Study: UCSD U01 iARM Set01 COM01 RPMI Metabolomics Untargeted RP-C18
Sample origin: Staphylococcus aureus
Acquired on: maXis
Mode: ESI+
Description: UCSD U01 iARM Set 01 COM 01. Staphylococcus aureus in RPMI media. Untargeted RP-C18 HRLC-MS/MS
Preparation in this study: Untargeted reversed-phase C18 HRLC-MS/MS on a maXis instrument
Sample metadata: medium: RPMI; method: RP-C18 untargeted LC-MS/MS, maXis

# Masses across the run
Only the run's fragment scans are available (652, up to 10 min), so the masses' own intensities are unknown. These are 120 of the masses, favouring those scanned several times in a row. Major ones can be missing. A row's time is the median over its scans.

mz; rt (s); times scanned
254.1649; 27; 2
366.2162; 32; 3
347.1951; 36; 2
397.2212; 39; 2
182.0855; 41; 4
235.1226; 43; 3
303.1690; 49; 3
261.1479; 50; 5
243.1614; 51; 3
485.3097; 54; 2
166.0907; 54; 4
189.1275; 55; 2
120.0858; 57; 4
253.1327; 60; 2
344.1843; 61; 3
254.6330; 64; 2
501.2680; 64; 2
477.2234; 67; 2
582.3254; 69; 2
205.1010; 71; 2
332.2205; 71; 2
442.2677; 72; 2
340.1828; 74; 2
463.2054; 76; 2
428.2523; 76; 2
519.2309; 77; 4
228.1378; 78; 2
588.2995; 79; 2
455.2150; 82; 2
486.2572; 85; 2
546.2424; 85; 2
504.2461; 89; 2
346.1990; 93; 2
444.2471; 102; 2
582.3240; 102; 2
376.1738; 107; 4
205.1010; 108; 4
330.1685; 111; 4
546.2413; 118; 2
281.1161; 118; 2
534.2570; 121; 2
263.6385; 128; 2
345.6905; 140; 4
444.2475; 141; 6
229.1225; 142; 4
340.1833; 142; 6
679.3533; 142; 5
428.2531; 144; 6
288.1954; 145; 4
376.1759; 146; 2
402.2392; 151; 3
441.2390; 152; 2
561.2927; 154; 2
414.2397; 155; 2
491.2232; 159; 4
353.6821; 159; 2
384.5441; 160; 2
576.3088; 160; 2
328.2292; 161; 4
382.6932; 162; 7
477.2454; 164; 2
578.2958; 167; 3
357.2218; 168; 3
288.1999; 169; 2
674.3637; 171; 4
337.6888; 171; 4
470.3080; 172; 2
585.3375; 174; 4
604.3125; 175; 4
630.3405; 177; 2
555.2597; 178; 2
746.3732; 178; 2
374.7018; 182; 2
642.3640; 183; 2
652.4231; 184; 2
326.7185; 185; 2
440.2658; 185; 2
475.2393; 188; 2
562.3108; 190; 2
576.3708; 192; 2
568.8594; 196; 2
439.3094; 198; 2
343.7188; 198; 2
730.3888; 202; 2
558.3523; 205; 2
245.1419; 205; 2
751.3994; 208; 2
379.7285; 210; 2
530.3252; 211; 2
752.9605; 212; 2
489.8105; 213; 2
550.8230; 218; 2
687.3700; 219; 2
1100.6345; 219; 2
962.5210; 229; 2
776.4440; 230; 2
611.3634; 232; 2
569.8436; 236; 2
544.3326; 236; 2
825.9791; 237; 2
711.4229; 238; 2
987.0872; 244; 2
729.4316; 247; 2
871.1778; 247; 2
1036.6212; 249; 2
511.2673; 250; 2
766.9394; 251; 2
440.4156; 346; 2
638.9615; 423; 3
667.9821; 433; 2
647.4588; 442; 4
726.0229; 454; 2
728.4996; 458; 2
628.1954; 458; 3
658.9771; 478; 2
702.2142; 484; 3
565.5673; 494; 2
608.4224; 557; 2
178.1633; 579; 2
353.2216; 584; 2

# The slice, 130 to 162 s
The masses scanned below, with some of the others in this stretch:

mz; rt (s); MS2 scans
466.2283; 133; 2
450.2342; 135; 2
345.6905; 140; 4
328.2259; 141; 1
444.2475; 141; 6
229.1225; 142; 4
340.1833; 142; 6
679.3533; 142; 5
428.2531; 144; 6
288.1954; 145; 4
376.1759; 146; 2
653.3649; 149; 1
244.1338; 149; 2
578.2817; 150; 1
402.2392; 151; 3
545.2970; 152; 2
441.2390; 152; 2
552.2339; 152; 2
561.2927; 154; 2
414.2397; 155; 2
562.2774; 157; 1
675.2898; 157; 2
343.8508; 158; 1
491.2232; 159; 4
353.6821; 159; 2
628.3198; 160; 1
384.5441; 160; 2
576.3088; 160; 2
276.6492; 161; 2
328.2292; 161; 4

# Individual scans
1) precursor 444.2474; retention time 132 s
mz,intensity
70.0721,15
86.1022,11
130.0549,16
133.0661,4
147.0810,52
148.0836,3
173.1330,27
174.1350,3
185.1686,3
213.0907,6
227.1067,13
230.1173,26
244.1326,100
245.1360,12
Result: Likely formula C19H33N5O7 ([M+H]+, ion C19H34N5O7+). A better scan would help confirm this. Estimated probability 0.91.
Possible structures for C19H33N5O7 [M+H]+ (probability): CCC(C)C(NC(=O)C(N)CO)C(=O)N1CCCC1C(=O)NC(CCC(N)=O)C(=O)O (in silico), p=11%; CC(C)CC(NC(=O)C(N)CO)C(=O)N1CCCC1C(=O)NC(CCC(N)=O)C(=O)O (in silico), p=6%; not listed, p=83%
Assigned peaks: 147.0810 C10H11O+; 173.1330 C13H17+; 213.0907 C14H13O2+; 227.1067 C15H15O2+; 230.1173 C14H16NO2+; 244.1326 C15H18NO2+

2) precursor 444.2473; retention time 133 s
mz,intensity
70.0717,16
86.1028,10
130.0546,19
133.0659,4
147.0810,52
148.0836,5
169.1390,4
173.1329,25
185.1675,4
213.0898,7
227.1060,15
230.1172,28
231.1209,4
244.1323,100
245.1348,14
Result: Likely formula C19H33N5O7 ([M+H]+, ion C19H34N5O7+). A better scan would help confirm this. Estimated probability 0.92.
Possible structures for C19H33N5O7 [M+H]+ (probability): CCC(C)C(NC(=O)C(N)CO)C(=O)N1CCCC1C(=O)NC(CCC(N)=O)C(=O)O (in silico), p=11%; CC(C)CC(NC(=O)C(N)CO)C(=O)N1CCCC1C(=O)NC(CCC(N)=O)C(=O)O (in silico), p=6%; not listed, p=83%
Assigned peaks: 133.0659 C9H9O+; 147.0810 C10H11O+; 173.1329 C13H17+; 227.1060 C15H15O2+; 230.1172 C14H16NO2+; 244.1323 C15H18NO2+

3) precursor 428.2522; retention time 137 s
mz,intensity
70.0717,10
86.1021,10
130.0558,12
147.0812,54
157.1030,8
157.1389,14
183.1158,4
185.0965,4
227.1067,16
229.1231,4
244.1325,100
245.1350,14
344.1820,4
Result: Ion formula probably C19H34N5O6+. Estimated probability 0.62.
Possible structures for C19H33N5O6 [M+H]+ (probability): CCC(C)C(NC(=O)C(C)N)C(=O)N1CCCC1C(=O)NC(CCC(N)=O)C(=O)O (in silico), p=9%; CC(C)CC(NC(=O)C(C)N)C(=O)N1CCCC1C(=O)NC(CCC(N)=O)C(=O)O (in silico), p=4%; not listed, p=87%
Assigned peaks: 147.0812 C10H11O+; 157.1030 C12H13+; 185.0965 C13H13O+; 227.1067 C15H15O2+

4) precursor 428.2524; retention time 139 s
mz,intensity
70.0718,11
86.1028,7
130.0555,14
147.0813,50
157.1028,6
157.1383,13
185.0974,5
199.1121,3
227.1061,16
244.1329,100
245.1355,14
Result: Ion formula probably C19H34N5O6+. Estimated probability 0.62.
Possible structures for C19H33N5O6 [M+H]+ (probability): CCC(C)C(NC(=O)C(C)N)C(=O)N1CCCC1C(=O)NC(CCC(N)=O)C(=O)O (in silico), p=9%; CC(C)CC(NC(=O)C(C)N)C(=O)N1CCCC1C(=O)NC(CCC(N)=O)C(=O)O (in silico), p=4%; not listed, p=87%
Assigned peaks: 147.0813 C10H11O+; 157.1028 C12H13+; 185.0974 C13H13O+; 227.1061 C15H15O2+

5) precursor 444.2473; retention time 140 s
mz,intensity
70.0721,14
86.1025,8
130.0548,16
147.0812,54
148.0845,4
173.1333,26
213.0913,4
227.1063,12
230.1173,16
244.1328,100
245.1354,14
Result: Likely formula C19H33N5O7 ([M+H]+, ion C19H34N5O7+). A better scan would help confirm this. Estimated probability 0.92.
Possible structures for C19H33N5O7 [M+H]+ (probability): CCC(C)C(NC(=O)C(N)CO)C(=O)N1CCCC1C(=O)NC(CCC(N)=O)C(=O)O (in silico), p=11%; CC(C)CC(NC(=O)C(N)CO)C(=O)N1CCCC1C(=O)NC(CCC(N)=O)C(=O)O (in silico), p=6%; not listed, p=83%
Assigned peaks: 147.0812 C10H11O+; 173.1333 C13H17+; 213.0913 C14H13O2+; 227.1063 C15H15O2+; 230.1173 C14H16NO2+; 244.1328 C15H18NO2+

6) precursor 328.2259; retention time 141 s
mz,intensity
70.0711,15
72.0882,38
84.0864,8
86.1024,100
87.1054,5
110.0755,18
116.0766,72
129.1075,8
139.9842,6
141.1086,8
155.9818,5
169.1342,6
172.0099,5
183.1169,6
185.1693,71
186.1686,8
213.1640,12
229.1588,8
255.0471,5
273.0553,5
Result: Ion formula probably C16H30N3O4+. Much of the strong signal is not assigned to this ion.

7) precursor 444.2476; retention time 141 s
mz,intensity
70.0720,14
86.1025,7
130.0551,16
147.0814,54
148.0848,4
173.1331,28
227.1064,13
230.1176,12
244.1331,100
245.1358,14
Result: Likely formula C19H33N5O7 ([M+H]+, ion C19H34N5O7+). A better scan would help confirm this. Estimated probability 0.93.
Possible structures for C19H33N5O7 [M+H]+ (probability): CCC(C)C(NC(=O)C(N)CO)C(=O)N1CCCC1C(=O)NC(CCC(N)=O)C(=O)O (in silico), p=11%; CC(C)CC(NC(=O)C(N)CO)C(=O)N1CCCC1C(=O)NC(CCC(N)=O)C(=O)O (in silico), p=6%; not listed, p=83%
Assigned peaks: 147.0814 C10H11O+; 173.1331 C13H17+; 227.1064 C15H15O2+; 230.1176 C14H16NO2+; 244.1331 C15H18NO2+

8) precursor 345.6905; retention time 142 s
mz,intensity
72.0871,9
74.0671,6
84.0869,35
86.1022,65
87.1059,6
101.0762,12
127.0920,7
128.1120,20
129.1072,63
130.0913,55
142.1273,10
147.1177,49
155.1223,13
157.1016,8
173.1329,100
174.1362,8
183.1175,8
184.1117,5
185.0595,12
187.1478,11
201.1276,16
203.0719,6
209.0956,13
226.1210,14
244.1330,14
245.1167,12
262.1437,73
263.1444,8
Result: No confident formula. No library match.

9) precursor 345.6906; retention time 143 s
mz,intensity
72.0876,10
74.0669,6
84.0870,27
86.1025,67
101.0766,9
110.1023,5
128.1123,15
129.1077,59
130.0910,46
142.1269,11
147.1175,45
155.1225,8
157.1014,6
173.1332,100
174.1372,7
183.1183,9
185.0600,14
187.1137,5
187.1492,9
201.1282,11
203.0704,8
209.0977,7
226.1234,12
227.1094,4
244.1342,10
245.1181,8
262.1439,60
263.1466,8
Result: No confident formula. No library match.

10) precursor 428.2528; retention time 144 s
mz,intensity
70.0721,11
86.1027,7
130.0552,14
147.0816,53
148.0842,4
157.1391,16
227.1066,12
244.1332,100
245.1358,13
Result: Ion formula probably C19H34N5O6+. Estimated probability 0.62.
Possible structures for C19H33N5O6 [M+H]+ (probability): CCC(C)C(NC(=O)C(C)N)C(=O)N1CCCC1C(=O)NC(CCC(N)=O)C(=O)O (in silico), p=9%; CC(C)CC(NC(=O)C(C)N)C(=O)N1CCCC1C(=O)NC(CCC(N)=O)C(=O)O (in silico), p=4%; not listed, p=87%
Assigned peaks: 147.0816 C10H11O+; 227.1066 C15H15O2+

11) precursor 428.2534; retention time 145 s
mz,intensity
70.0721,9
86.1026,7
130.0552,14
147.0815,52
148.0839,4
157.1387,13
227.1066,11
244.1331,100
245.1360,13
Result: Ion formula probably C19H34N5O6+. Estimated probability 0.62.
Possible structures for C19H33N5O6 [M+H]+ (probability): CCC(C)C(NC(=O)C(C)N)C(=O)N1CCCC1C(=O)NC(CCC(N)=O)C(=O)O (in silico), p=9%; CC(C)CC(NC(=O)C(C)N)C(=O)N1CCCC1C(=O)NC(CCC(N)=O)C(=O)O (in silico), p=4%; not listed, p=87%
Assigned peaks: 147.0815 C10H11O+; 227.1066 C15H15O2+

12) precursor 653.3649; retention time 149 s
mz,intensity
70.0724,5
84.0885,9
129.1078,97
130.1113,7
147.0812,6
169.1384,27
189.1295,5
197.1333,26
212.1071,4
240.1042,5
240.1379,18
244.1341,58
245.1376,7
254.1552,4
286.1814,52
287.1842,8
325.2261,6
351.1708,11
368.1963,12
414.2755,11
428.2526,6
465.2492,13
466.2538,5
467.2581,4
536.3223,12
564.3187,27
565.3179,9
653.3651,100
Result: Likely formula C29H48N8O9 ([M+H]+, ion C29H49N8O9+). Estimated probability 0.87. Class: Polypeptides.
Possible structures for C29H48N8O9 [M+H]+ (probability): CC(NC(=O)C(NC(=O)C1CCCN1C(=O)C(CCCCN)NC(=O)C(CCC(N)=O)NC(=O)C1CCC(=O)N1)C(C)C)C(=O)O (in silico), p=14%; not listed, p=86%
Assigned peaks: 147.0812 C10H11O+; 189.1295 C13H17O+; 197.1333 C15H17+; 212.1071 C14H14NO+; 240.1379 C16H18NO+; 536.3223 C25H42N7O6+ loss of C4H7NO3; 564.3187 C26H42N7O7+ loss of C3H7NO2; 653.3651 precursor

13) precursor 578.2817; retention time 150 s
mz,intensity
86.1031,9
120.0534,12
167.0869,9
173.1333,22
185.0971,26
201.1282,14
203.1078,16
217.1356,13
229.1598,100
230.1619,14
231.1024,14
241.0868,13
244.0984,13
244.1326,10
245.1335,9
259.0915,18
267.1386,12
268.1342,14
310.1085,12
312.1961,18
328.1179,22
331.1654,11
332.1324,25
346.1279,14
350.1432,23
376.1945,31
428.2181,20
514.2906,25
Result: Ion formula probably C24H44N5O9S+. A better scan would help confirm this. Estimated probability 0.67.
Assigned peaks: 173.1333 C13H17+; 185.0971 C13H13O+; 201.1282 C14H17O+; 203.1078 C13H15O2+; 229.1598 C16H21O+; 231.1024 C14H15O3+; 244.1326 C15H18NO2+; 328.1179 C10H22N3O7S+; 332.1324 C14H22NO8+; 350.1432 C14H24NO9+

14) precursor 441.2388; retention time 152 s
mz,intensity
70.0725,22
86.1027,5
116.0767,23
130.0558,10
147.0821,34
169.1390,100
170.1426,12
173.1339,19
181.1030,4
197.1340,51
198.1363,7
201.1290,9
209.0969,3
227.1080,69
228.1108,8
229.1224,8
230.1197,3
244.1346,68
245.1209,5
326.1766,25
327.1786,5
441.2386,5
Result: Ion formula probably C20H33N4O7+. This spectrum alone may not be enough to confirm it. Estimated probability 0.62.
Assigned peaks: 147.0821 C10H11O+; 173.1339 C13H17+; 181.1030 C14H13+; 197.1340 C15H17+; 201.1290 C14H17O+; 227.1080 C15H15O2+; 229.1224 C15H17O2+; 244.1346 C15H18NO2+ loss of C5H15N3O5; 441.2386 precursor

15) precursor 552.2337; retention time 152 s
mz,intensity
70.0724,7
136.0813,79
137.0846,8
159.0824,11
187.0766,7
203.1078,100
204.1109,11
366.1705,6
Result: Ion formula probably C24H34N5O10+. A better scan would help confirm this.

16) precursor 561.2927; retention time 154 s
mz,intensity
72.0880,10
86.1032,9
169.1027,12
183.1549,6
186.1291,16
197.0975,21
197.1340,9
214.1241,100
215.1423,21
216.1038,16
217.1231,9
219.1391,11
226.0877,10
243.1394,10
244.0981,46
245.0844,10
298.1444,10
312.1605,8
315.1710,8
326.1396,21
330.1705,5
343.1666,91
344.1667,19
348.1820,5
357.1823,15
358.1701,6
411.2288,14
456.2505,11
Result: Ion formula probably C23H41N6O10+. A better scan would help confirm this. Estimated probability 0.65.
Assigned peaks: 169.1027 C13H13+; 186.1291 C13H16N+; 214.1241 C14H16NO+; 215.1423 C15H19O+; 216.1038 C13H14NO2+; 217.1231 C14H17O2+; 219.1391 C14H19O2+; 226.0877 C14H12NO2+; 244.0981 C14H14NO3+; 298.1444 C18H20NO3+; 344.1667 C11H26N3O9+; 348.1820 C19H26NO5+; 357.1823 C20H25N2O4+; 456.2505 C20H34N5O7+ loss of C3H7NO3

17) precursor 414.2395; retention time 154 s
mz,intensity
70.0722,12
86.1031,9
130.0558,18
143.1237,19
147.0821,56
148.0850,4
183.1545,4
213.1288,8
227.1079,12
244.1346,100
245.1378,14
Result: Likely formula C18H31N5O6 ([M+H]+, ion C18H32N5O6+). A better scan would help confirm this. Estimated probability 0.83.
Possible structures for C18H31N5O6 [M+H]+ (probability): CCC(C)C(NC(=O)CN)C(=O)N1CCCC1C(=O)NC(CCC(N)=O)C(=O)O (in silico), p=9%; CC(C)CC(NC(=O)CN)C(=O)N1CCCC1C(=O)NC(CCC(N)=O)C(=O)O (in silico), p=4%; not listed, p=87%
Assigned peaks: 147.0821 C10H11O+; 213.1288 C15H17O+; 227.1079 C15H15O2+; 244.1346 C15H18NO2+

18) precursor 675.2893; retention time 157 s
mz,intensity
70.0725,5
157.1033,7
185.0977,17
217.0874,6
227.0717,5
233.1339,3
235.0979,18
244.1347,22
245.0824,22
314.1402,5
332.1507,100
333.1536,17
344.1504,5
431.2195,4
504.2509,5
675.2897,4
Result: Likely formula C27H42N6O14 ([M+H]+, ion C27H43N6O14+). A better scan would help confirm this. Estimated probability 0.85.
Assigned peaks: 244.1347 C15H18NO2+; 675.2897 precursor

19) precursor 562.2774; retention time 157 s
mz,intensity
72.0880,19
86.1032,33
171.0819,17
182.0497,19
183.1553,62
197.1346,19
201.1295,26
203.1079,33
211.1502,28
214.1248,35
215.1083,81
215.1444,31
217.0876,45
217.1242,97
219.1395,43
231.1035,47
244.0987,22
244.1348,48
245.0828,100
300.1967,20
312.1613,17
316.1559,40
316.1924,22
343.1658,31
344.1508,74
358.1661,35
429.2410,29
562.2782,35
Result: Likely formula C23H39N5O11 ([M+H]+, ion C23H40N5O11+). A better scan would help confirm this. Estimated probability 0.75.
Assigned peaks: 171.0819 C12H11O+; 197.1346 C15H17+; 201.1295 C14H17O+; 203.1079 C13H15O2+; 211.1502 C16H19+; 214.1248 C14H16NO+; 215.1083 C14H15O2+; 215.1444 C15H19O+; 217.0876 C13H13O3+; 217.1242 C14H17O2+; 219.1395 C14H19O2+; 231.1035 C14H15O3+; 244.0987 C14H14NO3+; 244.1348 C15H18NO2+; 300.1967 C19H26NO2+; 316.1924 C19H26NO3+; 358.1661 C20H24NO5+; 429.2410 C17H37N2O10+ loss of C6H3N3O; 562.2782 precursor

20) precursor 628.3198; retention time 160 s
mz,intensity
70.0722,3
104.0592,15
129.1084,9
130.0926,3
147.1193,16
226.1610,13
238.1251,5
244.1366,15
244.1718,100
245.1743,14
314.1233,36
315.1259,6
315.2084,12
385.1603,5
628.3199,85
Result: Ion formula probably C27H46N7O8S+. A better scan would help confirm this. Estimated probability 0.55.
Assigned peaks: 147.1193 C8H19S+; 628.3199 precursor

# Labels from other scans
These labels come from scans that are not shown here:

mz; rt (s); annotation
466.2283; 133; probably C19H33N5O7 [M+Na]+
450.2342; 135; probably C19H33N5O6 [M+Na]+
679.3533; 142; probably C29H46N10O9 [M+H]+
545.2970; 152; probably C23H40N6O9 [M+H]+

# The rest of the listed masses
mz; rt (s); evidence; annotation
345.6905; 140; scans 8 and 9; not assigned
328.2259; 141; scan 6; tentatively C16H30N3O4+ (the spectrum may be mixed)
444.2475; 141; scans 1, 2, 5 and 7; probably C19H33N5O7 [M+H]+
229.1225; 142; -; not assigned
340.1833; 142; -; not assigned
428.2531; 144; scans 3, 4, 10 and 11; tentatively C19H34N5O6+
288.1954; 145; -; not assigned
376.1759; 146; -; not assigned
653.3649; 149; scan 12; probably C29H48N8O9 [M+H]+
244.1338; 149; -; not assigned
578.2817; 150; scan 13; tentatively C24H44N5O9S+
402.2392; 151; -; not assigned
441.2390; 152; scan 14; tentatively C20H33N4O7+
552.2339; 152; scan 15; tentatively C24H34N5O10+
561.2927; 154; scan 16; tentatively C23H41N6O10+
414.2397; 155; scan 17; probably C18H31N5O6 [M+H]+
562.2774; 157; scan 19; probably C23H39N5O11 [M+H]+
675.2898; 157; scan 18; probably C27H42N6O14 [M+H]+
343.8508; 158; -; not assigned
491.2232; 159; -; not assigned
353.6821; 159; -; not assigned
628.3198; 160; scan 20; tentatively C27H46N7O8S+
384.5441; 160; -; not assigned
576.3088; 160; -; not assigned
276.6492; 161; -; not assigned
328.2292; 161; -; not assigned